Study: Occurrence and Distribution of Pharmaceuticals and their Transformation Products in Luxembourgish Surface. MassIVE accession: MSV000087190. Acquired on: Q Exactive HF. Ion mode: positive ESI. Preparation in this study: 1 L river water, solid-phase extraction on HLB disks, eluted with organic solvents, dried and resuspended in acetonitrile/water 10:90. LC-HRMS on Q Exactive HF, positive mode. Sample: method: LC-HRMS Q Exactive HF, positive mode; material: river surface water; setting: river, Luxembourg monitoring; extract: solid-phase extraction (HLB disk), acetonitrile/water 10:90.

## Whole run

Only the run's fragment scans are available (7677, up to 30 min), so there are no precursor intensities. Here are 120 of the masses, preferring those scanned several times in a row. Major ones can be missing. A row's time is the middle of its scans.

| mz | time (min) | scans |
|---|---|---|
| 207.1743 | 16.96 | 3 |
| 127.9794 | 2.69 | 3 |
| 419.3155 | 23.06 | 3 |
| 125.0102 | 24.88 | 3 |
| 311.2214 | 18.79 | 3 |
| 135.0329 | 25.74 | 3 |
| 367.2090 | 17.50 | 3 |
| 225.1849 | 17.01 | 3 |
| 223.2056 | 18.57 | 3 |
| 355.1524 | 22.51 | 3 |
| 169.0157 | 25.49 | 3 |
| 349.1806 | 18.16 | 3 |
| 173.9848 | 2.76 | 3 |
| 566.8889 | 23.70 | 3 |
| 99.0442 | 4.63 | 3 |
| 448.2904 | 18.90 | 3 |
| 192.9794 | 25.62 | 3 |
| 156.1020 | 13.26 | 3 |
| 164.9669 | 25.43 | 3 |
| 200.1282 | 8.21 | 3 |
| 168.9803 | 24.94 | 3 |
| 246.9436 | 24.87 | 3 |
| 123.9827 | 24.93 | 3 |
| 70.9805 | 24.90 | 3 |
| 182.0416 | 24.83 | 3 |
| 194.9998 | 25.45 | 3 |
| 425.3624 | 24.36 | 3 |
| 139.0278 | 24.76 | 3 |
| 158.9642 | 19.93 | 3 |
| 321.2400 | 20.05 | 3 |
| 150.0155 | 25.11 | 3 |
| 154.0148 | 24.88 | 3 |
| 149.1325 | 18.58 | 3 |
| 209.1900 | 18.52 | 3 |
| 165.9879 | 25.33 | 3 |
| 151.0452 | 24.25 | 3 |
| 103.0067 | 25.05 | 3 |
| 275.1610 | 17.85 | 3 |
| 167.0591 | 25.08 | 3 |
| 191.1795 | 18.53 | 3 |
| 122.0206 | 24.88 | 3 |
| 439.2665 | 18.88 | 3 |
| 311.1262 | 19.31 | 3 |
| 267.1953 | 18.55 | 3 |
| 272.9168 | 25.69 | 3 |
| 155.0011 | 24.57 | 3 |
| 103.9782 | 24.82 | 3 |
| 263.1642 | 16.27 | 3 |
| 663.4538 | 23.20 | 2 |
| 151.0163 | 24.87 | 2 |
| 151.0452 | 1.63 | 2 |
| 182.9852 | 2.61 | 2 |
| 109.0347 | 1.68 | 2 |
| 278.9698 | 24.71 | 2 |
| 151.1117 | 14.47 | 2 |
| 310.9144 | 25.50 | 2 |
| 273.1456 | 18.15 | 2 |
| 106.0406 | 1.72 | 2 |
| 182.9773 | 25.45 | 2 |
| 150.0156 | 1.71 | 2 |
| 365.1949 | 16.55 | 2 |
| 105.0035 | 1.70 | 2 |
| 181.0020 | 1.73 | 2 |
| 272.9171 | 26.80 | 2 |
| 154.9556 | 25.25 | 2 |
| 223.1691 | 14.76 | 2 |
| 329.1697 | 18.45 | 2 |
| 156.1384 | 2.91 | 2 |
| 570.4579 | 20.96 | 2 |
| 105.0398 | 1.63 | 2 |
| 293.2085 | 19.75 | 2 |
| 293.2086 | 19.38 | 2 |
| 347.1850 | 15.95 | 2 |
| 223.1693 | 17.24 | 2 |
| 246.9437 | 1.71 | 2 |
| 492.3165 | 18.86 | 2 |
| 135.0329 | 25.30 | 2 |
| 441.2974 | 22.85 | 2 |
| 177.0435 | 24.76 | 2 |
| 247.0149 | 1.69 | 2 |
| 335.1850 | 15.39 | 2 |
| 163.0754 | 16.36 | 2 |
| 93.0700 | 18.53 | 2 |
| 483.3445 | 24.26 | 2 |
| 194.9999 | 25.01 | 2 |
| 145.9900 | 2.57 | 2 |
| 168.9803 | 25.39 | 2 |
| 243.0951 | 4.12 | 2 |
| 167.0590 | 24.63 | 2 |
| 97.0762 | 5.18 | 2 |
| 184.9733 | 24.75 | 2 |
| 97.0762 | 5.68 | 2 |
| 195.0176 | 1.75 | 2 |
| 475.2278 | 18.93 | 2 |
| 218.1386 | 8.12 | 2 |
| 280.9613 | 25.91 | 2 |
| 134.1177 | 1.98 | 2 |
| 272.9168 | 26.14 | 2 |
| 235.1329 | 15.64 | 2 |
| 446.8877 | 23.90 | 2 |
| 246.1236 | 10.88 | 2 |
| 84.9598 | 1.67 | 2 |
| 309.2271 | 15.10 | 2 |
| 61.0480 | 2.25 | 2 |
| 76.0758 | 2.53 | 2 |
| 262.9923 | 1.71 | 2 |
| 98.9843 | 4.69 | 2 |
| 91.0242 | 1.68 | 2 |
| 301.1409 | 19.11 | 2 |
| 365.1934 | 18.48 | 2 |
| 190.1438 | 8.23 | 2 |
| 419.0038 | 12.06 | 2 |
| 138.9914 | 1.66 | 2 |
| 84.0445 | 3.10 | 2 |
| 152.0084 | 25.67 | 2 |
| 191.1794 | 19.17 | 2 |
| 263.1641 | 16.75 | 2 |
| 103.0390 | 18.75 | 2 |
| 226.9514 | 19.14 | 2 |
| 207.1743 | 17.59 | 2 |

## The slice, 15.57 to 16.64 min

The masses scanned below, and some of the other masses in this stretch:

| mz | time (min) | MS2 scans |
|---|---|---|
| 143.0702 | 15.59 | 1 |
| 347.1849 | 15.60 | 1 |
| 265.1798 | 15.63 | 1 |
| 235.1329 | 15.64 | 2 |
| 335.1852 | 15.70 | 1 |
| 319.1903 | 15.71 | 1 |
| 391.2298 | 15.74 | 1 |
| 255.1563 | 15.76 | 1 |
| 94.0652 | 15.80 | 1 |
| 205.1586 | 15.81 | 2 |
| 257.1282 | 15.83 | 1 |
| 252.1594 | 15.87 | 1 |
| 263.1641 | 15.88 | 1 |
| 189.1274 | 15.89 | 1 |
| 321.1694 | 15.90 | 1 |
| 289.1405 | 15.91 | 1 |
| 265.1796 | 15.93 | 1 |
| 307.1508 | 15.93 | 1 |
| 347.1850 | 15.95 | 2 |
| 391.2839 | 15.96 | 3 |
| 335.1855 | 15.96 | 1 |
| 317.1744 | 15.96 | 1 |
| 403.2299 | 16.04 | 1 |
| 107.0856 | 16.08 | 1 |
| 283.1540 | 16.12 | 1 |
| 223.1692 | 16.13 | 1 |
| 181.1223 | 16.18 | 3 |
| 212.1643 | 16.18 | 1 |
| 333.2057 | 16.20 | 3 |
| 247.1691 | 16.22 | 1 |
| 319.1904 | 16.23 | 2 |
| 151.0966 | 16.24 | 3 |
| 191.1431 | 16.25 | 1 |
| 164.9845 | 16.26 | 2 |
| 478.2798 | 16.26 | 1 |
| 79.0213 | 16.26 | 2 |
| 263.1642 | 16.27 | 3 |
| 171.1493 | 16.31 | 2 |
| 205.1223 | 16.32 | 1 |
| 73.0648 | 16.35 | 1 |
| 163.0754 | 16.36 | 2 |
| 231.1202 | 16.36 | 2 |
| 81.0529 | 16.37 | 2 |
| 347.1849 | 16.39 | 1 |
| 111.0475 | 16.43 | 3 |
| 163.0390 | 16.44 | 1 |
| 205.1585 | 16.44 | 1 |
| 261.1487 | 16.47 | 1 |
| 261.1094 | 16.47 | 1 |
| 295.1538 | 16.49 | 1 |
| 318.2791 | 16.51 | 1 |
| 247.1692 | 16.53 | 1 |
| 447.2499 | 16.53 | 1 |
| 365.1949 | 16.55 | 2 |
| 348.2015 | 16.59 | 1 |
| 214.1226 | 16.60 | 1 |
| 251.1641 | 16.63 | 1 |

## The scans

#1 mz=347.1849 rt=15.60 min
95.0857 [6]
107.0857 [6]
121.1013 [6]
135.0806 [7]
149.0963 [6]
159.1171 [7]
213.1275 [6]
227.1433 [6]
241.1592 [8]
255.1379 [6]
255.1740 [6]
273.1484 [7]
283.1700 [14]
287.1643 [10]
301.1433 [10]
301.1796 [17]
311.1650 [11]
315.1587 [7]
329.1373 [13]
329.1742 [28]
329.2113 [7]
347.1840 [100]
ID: Composition C20H27O5+; not identified further.
Fragment ions: 347.1840: precursor; 329.1742: C20H25O4+ (H2O lost); 315.1587: C19H23O4+ (CH4O lost); 311.1650: C20H23O3+ (2 H2O lost); 301.1796: C19H25O3+ (CH2O2 lost); 301.1433: C18H21O4+ (C2H6O lost); 287.1643: C18H23O3+ (C2H4O2 lost); 283.1700: C19H23O2+ (CH2O2 + H2O lost); 273.1484: C17H21O3+ (C3H6O2 lost); 255.1740: C18H23O+ (C2H4O4 lost); 255.1379: C17H19O2+ (C3H8O3 lost); 241.1592: C17H21O+ (C3H6O4 lost); 227.1433: C16H19O+ (C4H8O4 lost); 213.1275: C15H17O+ (C5H10O4 lost); 159.1171: C12H15+ (C8H12O5 lost); 149.0963: C10H13O+ (C10H14O4 lost); 135.0806: C9H11O+; 121.1013: C9H13+; 107.0857: C8H11+; 95.0857: C7H11+

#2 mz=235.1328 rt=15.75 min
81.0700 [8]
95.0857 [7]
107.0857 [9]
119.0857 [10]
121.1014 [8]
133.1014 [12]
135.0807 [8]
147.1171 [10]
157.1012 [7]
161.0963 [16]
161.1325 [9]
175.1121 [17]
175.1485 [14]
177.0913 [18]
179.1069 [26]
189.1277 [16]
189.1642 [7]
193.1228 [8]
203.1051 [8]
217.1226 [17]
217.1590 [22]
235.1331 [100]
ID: Ion C14H19O3+, likely [M+H]+ of C14H18O3; structure open.
Fragment ions: 235.1331: precursor; 217.1226: C14H17O2+ (H2O lost); 193.1228: C12H17O2+ (C2H2O lost); 189.1277: C13H17O+ (CH2O2 lost); 179.1069: C11H15O2+ (C3H4O lost); 177.0913: C11H13O2+ (C3H6O lost); 175.1121: C12H15O+ (C2H4O2 lost); 161.1325: C12H17+ (C2H2O3 lost); 161.0963: C11H13O+ (C3H6O2 lost); 157.1012: C12H13+ (C2H6O3 lost); 147.1171: C11H15+ (C3H4O3 lost); 135.0807: C9H11O+ (C5H8O2 lost); 133.1014: C10H13+ (C4H6O3 lost); 121.1014: C9H13+ (C5H6O3 lost); 119.0857: C9H11+ (C5H8O3 lost); 107.0857: C8H11+ (C6H8O3 lost); 95.0857: C7H11+ (C7H8O3 lost); 81.0700: C6H9+ (C8H10O3 lost)

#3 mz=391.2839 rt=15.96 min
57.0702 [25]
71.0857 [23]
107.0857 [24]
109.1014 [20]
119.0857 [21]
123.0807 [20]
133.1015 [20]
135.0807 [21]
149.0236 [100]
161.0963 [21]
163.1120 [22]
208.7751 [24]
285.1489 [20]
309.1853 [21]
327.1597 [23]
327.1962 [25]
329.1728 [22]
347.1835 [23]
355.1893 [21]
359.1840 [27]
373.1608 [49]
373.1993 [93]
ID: Composition C24H39O4+; not identified further.
Fragment ions: 163.1120: C11H15O+; 161.0963: C11H13O+; 149.0236: C8H5O3+; 135.0807: C9H11O+; 133.1015: C10H13+; 123.0807: C8H11O+; 119.0857: C9H11+; 109.1014: C8H13+; 107.0857: C8H11+; 71.0857: C5H11+; 57.0702: C4H9+
Chance of each structure for C24H38O4 [M+H]+: CC1=CC2CC(C)=C(CCC3(C)CCC(C(C)C(=O)O)OO3)C(C)(C)C2CC1 0.07; Dioctyl Phthalate, CCCCCCCCOC(=O)c1ccccc1C(=O)OCCCCCCCC 0.04; other 0.89

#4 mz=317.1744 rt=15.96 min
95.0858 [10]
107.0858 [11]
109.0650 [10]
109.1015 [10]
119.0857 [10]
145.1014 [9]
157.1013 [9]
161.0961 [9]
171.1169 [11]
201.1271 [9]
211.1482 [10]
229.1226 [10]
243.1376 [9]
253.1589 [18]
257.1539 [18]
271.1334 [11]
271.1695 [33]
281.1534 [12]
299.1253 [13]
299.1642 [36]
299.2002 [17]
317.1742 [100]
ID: Composition C19H25O4+; not identified further.
Fragment ions: 317.1742: precursor; 299.1642: C19H23O3+ (H2O lost); 281.1534: C19H21O2+ (2 H2O lost); 271.1695: C18H23O2+ (CH2O2 lost); 271.1334: C17H19O3+ (C2H6O lost); 257.1539: C17H21O2+ (C2H4O2 lost); 253.1589: C18H21O+ (CH2O2 + H2O lost); 243.1376: C16H19O2+ (C3H6O2 lost); 229.1226: C15H17O2+ (C4H8O2 lost); 211.1482: C16H19+ (C3H6O4 lost); 201.1271: C14H17O+ (C5H8O3 lost); 171.1169: C13H15+ (C6H10O4 lost); 161.0961: C11H13O+ (C8H12O3 lost); 157.1013: C12H13+ (C7H12O4 lost); 145.1014: C11H13+ (C8H12O4 lost); 119.0857: C9H11+ (C10H14O4 lost); 109.1015: C8H13+; 109.0650: C7H9O+; 107.0858: C8H11+; 95.0858: C7H11+

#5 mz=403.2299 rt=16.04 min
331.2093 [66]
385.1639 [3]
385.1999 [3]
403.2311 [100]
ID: Ion C18H36NaO8+, likely [M+Na]+ of C18H36O8; structure open. Likely class: Carboxylic acids and derivatives.
Fragment ions: 403.2311: precursor; 331.2093: C15H32NaO6+ (C3H4O2 lost)
Chance of each structure for C18H36O8 [M+Na]+: CCC(C)COCCOCCOCCOCCOCCOCCC(=O)O 0.27; CCCCCOCCOCCOCCOCCOCCOCCC(=O)O 0.22; CC(O)COC(C)COC(C)COC(C)COC(C)COCCC(=O)O 0.05; other 0.46

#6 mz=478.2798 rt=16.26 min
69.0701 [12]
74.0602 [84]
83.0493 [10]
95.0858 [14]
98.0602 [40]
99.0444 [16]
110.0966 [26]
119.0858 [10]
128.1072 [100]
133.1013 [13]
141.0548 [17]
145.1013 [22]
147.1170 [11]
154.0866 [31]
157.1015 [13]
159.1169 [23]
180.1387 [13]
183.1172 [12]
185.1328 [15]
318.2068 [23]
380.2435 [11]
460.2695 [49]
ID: Ion C26H40NO7+, likely [M+H]+ of C26H39NO7; structure open.
Fragment ions: 460.2695: C26H38NO6+ (H2O lost); 380.2435: C21H34NO5+ (C5H6O2 lost); 318.2068: C19H28NO3+ (C7H12O4 lost); 185.1328: C14H17+; 183.1172: C14H15+; 180.1387: C11H18NO+; 159.1169: C12H15+; 157.1015: C12H13+; 154.0866: C8H12NO2+; 147.1170: C11H15+; 145.1013: C11H13+; 141.0548: C7H9O3+; 133.1013: C10H13+; 128.1072: C7H14NO+; 119.0858: C9H11+; 110.0966: C7H12N+; 99.0444: C5H7O2+; 98.0602: C5H8NO+; 95.0858: C7H11+; 83.0493: C5H7O+; 74.0602: C3H8NO+; 69.0701: C5H9+

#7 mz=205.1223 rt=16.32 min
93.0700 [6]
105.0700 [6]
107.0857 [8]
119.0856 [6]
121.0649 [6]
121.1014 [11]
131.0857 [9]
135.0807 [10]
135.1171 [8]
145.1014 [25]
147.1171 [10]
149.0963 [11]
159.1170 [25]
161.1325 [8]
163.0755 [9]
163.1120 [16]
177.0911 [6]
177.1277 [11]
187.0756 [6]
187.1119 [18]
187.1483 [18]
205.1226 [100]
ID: Composition C13H17O2+; not identified further.
Fragment ions: 205.1226: precursor; 187.1119: C13H15O+ (H2O lost); 177.1277: C12H17O+ (CO lost); 177.0911: C11H13O2+ (C2H4 lost); 163.1120: C11H15O+ (C2H2O lost); 163.0755: C10H11O2+ (C3H6 lost); 161.1325: C12H17+ (CO2 lost); 159.1170: C12H15+ (CH2O2 lost); 149.0963: C10H13O+ (C3H4O lost); 147.1171: C11H15+ (C2H2O2 lost); 145.1014: C11H13+ (C2H4O2 lost); 135.1171: C10H15+ (C3H2O2 lost); 135.0807: C9H11O+ (C4H6O lost); 131.0857: C10H11+ (C3H6O2 lost); 121.1014: C9H13+ (C4H4O2 lost); 121.0649: C8H9O+ (C5H8O lost); 119.0856: C9H11+ (C4H6O2 lost); 107.0857: C8H11+ (C5H6O2 lost); 105.0700: C8H9+ (C5H8O2 lost); 93.0700: C7H9+ (C6H8O2 lost)

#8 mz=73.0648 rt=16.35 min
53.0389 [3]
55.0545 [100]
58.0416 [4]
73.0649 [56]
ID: Ion C4H9O+, likely [M+H]+ of C4H8O; structure open. Likely class: Organooxygen compounds.
Fragment ions: 73.0649: precursor; 55.0545: C4H7+ (H2O lost)
Chance of each structure for C4H8O [M+H]+: Butanone, CCC(C)=O 0.47; 2-methylpropanal, CC(C)C=O 0.11; other 0.42

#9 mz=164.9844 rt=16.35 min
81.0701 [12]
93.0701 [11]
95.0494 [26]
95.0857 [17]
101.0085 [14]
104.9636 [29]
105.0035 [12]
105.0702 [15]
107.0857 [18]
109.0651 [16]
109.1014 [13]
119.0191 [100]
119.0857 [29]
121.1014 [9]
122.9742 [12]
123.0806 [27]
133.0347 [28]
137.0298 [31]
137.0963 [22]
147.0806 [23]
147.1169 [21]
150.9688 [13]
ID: Mass differences fit C2H2O to 122.9742, C2H4O2 to 104.9636.

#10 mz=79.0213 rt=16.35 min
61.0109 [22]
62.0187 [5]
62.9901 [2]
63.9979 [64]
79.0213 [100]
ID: C2H6OS, seen as [M+H]+; assigned to Dimethyl sulfoxide, C[S+](C)[O-].
Fragment ions: 79.0213: precursor; 61.0109: C2H5S+ (H2O lost)
Chance of each structure for C2H6OS [M+H]+: Dimethyl sulfoxide, C[S+](C)[O-] 0.90; other 0.10

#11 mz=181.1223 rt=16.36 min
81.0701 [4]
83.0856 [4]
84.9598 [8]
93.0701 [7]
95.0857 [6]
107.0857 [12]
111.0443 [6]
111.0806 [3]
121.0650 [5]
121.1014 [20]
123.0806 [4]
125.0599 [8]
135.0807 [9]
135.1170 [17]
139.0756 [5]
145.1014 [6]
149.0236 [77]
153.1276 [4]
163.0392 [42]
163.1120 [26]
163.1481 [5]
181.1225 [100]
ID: Composition C11H17O2+; not identified further.

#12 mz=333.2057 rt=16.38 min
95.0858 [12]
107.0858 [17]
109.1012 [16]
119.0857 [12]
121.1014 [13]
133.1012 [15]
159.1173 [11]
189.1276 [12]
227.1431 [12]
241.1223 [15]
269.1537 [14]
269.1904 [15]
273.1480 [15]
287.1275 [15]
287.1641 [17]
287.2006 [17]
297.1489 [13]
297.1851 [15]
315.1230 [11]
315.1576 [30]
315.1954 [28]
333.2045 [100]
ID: Mass differences fit H2O to 315.1954, CH2O2 to 287.2006, C2H6O to 287.1641, CH2O2 + H2O to 269.1904. By mass alone: 159.1173 C12H15+, 133.1012 C10H13+, 121.1014 C9H13+, 119.0857 C9H11+, 109.1012 C8H13+, 107.0858 C8H11+, 95.0858 C7H11+.

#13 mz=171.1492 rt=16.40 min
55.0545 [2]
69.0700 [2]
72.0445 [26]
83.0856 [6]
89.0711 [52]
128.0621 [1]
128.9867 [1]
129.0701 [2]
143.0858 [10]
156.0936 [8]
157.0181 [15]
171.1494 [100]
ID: [M+H]+ of C9H18N2O; a weak lead is 3-Cyclohexyl-1,1-dimethylurea, CN(C)C(=O)NC1CCCCC1 or something close to it.
Fragment ions: 171.1494: precursor; 89.0711: C3H9N2O+ (C6H10 lost); 83.0856: C6H11+ (C3H8N2O lost); 72.0445: C3H6NO+ (C6H13N lost)
Chance of each structure for C9H18N2O [M+H]+: 3-Cyclohexyl-1,1-dimethylurea, CN(C)C(=O)NC1CCCCC1 0.28; other 0.72

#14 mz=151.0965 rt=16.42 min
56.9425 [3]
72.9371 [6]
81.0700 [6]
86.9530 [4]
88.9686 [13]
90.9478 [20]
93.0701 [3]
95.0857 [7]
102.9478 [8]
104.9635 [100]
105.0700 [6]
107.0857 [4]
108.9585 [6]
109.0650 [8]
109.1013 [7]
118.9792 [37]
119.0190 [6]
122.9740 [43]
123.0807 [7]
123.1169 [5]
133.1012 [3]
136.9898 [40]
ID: Ion C6H15O4+, likely [M+H]+ of C6H14O4; structure open. Much of the strong signal is not assigned to this ion.

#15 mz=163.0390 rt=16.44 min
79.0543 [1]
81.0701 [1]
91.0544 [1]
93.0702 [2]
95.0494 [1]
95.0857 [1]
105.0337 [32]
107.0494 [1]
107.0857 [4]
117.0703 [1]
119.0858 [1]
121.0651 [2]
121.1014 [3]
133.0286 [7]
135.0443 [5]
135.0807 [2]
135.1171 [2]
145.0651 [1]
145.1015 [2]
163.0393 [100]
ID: Composition C9H7O3+; not identified further.
Fragment ions: 163.0393: precursor; 135.0443: C8H7O2+ (CO lost); 133.0286: C8H5O2+ (CH2O lost); 105.0337: C7H5O+ (C2H2O2 lost)

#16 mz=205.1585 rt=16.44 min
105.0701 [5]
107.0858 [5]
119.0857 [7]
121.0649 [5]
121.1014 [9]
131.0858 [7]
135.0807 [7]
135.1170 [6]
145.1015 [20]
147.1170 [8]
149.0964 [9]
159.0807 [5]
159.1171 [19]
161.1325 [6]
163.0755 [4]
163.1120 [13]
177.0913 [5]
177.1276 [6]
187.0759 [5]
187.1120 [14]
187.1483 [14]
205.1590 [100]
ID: Composition C14H21O+; not identified further.
Fragment ions: 205.1590: precursor; 187.1483: C14H19+ (H2O lost); 177.1276: C12H17O+ (C2H4 lost); 163.1120: C11H15O+ (C3H6 lost); 161.1325: C12H17+ (C2H4O lost); 159.1171: C12H15+ (C2H6O lost); 149.0964: C10H13O+ (C4H8 lost); 147.1170: C11H15+ (C3H6O lost); 145.1015: C11H13+ (C3H8O lost); 135.1170: C10H15+ (C4H6O lost); 135.0807: C9H11O+ (C5H10 lost); 131.0858: C10H11+ (C4H10O lost); 121.1014: C9H13+ (C5H8O lost); 121.0649: C8H9O+ (C6H12 lost); 119.0857: C9H11+ (C5H10O lost); 107.0858: C8H11+ (C6H10O lost); 105.0701: C8H9+ (C6H12O lost)

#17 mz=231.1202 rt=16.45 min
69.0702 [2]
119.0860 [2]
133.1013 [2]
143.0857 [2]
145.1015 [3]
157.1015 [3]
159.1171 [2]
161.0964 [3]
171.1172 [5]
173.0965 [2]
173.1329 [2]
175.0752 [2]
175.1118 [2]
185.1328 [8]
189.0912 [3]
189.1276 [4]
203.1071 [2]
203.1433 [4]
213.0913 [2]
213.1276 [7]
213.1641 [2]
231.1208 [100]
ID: By mass alone: 173.1329 C13H17+, 171.1172 C13H15+, 159.1171 C12H15+, 157.1015 C12H13+, 145.1015 C11H13+, 143.0857 C11H11+, 133.1013 C10H13+, 119.0860 C9H11+, 69.0702 C5H9+.

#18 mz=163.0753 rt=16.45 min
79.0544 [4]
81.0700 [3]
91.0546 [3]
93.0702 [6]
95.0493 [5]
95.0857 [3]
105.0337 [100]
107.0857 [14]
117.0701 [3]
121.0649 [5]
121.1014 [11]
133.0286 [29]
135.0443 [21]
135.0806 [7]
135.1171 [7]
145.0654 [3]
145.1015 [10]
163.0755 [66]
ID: Composition C10H11O2+; not identified further.
Fragment ions: 163.0755: precursor; 135.0806: C9H11O+ (CO lost); 135.0443: C8H7O2+ (C2H4 lost); 133.0286: C8H5O2+ (C2H6 lost); 121.0649: C8H9O+ (C2H2O lost); 107.0857: C8H11+ (C2O2 lost); 105.0337: C7H5O+ (C3H6O lost); 95.0493: C6H7O+ (C4H4O lost); 93.0702: C7H9+ (C3H2O2 lost)

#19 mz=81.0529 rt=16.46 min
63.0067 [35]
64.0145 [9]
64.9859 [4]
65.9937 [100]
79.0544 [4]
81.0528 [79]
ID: Tentative composition C5H6N+. What was isolated is the M+1 isotope of that ion.

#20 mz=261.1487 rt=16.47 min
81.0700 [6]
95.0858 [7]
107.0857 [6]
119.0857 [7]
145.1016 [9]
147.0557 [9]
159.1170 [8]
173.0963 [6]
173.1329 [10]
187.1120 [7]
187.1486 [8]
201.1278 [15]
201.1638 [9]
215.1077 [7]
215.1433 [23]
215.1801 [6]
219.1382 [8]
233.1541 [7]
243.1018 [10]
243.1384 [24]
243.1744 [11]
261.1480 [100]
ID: Composition C16H21O3+; not identified further.
Fragment ions: 261.1480: precursor; 243.1384: C16H19O2+ (H2O lost); 233.1541: C15H21O2+ (CO lost); 219.1382: C14H19O2+ (C2H2O lost); 215.1433: C15H19O+ (CH2O2 lost); 215.1077: C14H15O2+ (C2H6O lost); 201.1278: C14H17O+ (C2H4O2 lost); 187.1486: C14H19+ (C2H2O3 lost); 187.1120: C13H15O+ (C3H6O2 lost); 173.1329: C13H17+ (C3H4O3 lost); 173.0963: C12H13O+ (C4H8O2 lost); 159.1170: C12H15+ (C4H6O3 lost); 145.1016: C11H13+ (C5H8O3 lost); 119.0857: C9H11+ (C7H10O3 lost); 107.0857: C8H11+ (C8H10O3 lost); 95.0858: C7H11+ (C9H10O3 lost); 81.0700: C6H9+ (C10H12O3 lost)

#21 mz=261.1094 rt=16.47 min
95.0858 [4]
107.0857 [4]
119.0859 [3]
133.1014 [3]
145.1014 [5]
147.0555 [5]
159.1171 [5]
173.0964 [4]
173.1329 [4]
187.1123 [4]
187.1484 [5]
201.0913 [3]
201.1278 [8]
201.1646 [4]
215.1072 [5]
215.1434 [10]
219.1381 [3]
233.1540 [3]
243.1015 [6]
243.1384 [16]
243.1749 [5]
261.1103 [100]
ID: Ion C13H18NaO4+, likely [M+Na]+ of C13H18O4; structure open.

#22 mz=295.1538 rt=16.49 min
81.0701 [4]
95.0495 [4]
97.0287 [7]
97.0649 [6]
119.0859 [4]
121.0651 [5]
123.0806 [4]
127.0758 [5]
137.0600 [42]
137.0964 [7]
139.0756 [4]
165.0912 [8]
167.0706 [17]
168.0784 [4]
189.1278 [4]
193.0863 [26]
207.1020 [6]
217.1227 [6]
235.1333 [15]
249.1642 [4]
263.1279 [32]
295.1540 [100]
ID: Composition C16H23O5+; not identified further.
Fragment ions: 295.1540: precursor; 263.1279: C15H19O4+ (CH4O lost); 235.1333: C14H19O3+ (C2H4O2 lost); 217.1227: C14H17O2+ (C2H6O3 lost); 207.1020: C12H15O3+ (C4H8O2 lost); 193.0863: C11H13O3+ (C5H10O2 lost); 189.1278: C13H17O+ (C3H6O4 lost); 168.0784: C9H12O3+•; 167.0706: C9H11O3+ (C7H12O2 lost); 165.0912: C10H13O2+ (C6H10O3 lost); 139.0756: C8H11O2+ (C8H12O3 lost); 137.0964: C9H13O+ (C7H10O4 lost); 137.0600: C8H9O2+ (C8H14O3 lost); 127.0758: C7H11O2+ (C9H12O3 lost); 123.0806: C8H11O+ (C8H12O4 lost); 121.0651: C8H9O+ (C8H14O4 lost); 119.0859: C9H11+ (C7H12O5 lost); 97.0649: C6H9O+ (C10H14O4 lost); 97.0287: C5H5O2+ (C11H18O3 lost); 95.0495: C6H7O+; 81.0701: C6H9+

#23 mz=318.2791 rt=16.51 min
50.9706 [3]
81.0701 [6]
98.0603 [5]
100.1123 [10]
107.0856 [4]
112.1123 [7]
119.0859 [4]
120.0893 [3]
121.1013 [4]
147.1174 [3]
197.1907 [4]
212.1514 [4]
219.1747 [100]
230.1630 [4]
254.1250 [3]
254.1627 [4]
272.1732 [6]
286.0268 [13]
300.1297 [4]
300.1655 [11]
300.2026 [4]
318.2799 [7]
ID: Composition C21H36NO+; not identified further.
Fragment ions: 318.2799: precursor; 219.1747: C15H23O+ (C6H13N lost); 119.0859: C9H11+ (C12H25NO lost); 112.1123: C7H14N+; 100.1123: C6H14N+; 98.0603: C5H8NO+; 81.0701: C6H9+

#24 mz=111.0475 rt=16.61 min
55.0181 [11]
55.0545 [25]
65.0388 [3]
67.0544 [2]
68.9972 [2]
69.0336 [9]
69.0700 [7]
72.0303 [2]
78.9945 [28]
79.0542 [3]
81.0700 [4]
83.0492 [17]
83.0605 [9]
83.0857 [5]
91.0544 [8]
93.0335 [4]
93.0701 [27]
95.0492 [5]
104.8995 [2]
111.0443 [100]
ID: No confident match or formula.

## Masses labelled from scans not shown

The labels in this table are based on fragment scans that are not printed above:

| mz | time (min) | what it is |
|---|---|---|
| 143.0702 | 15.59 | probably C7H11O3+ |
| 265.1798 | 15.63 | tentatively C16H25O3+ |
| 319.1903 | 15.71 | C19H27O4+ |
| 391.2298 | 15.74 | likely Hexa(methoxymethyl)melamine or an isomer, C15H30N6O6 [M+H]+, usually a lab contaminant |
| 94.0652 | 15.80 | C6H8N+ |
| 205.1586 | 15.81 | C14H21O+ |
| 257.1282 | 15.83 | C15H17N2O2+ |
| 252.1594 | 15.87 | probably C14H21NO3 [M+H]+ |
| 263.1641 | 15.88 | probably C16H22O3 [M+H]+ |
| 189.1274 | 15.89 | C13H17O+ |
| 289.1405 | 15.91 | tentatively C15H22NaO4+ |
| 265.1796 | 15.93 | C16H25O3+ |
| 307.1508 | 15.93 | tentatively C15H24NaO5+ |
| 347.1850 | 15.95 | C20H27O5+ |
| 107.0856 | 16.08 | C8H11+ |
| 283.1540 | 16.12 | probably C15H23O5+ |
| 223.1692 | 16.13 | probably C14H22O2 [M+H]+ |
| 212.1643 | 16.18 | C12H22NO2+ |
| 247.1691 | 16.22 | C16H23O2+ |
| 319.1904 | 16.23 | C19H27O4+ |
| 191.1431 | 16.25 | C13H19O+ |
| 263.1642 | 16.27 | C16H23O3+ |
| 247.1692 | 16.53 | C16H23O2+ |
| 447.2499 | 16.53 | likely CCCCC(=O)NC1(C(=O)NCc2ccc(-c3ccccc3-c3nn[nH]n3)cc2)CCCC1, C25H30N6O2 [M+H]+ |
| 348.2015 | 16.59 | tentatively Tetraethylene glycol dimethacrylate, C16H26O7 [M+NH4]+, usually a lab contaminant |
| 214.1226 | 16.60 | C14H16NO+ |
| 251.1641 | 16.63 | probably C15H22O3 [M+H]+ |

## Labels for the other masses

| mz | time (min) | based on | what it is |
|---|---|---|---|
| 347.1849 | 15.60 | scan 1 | C20H27O5+ |
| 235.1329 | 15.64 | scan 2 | probably C14H18O3 [M+H]+ |
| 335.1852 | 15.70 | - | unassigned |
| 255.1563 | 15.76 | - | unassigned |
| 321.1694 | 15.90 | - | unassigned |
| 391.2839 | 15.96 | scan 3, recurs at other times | C24H39O4+ (perhaps background, or a peak's tail) |
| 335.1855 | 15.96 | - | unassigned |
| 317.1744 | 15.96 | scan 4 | C19H25O4+ |
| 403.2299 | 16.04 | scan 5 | probably C18H36O8 [M+Na]+ |
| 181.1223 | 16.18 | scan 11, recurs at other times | probably C11H17O2+ (perhaps background, or a peak's tail) |
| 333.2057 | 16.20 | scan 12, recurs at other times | unassigned (perhaps background, or a peak's tail) |
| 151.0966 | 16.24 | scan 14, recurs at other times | probably C6H14O4 [M+H]+ (the spectrum may be mixed) (perhaps background, or a peak's tail) |
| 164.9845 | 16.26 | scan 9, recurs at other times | unassigned (perhaps background, or a peak's tail) |
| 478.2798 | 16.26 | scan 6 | probably C26H39NO7 [M+H]+ |
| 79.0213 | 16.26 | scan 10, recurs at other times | Dimethyl sulfoxide, C2H6OS [M+H]+, usually a lab contaminant (perhaps background, or a peak's tail) |
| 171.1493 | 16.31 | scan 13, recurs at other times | tentatively 3-Cyclohexyl-1,1-dimethylurea or an isomer, C9H18N2O [M+H]+ (perhaps background, or a peak's tail) |
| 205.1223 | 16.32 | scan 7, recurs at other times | C13H17O2+ (perhaps background, or a peak's tail) |
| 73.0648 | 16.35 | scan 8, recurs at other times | probably C4H8O [M+H]+ (perhaps background, or a peak's tail) |
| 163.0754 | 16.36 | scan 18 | C10H11O2+ |
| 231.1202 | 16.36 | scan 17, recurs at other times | unassigned (perhaps background, or a peak's tail) |
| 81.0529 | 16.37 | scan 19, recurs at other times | perhaps an isotope peak of C5H6N+ (perhaps background, or a peak's tail) |
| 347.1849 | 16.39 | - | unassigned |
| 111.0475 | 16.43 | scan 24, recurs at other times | unassigned (perhaps background, or a peak's tail) |
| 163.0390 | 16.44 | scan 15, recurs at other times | C9H7O3+ (perhaps background, or a peak's tail) |
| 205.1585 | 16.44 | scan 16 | C14H21O+ |
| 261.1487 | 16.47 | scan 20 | C16H21O3+ |
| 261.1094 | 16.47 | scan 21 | probably C13H18O4 [M+Na]+ |
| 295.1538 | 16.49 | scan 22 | C16H23O5+ |
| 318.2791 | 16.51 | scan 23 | C21H36NO+ |
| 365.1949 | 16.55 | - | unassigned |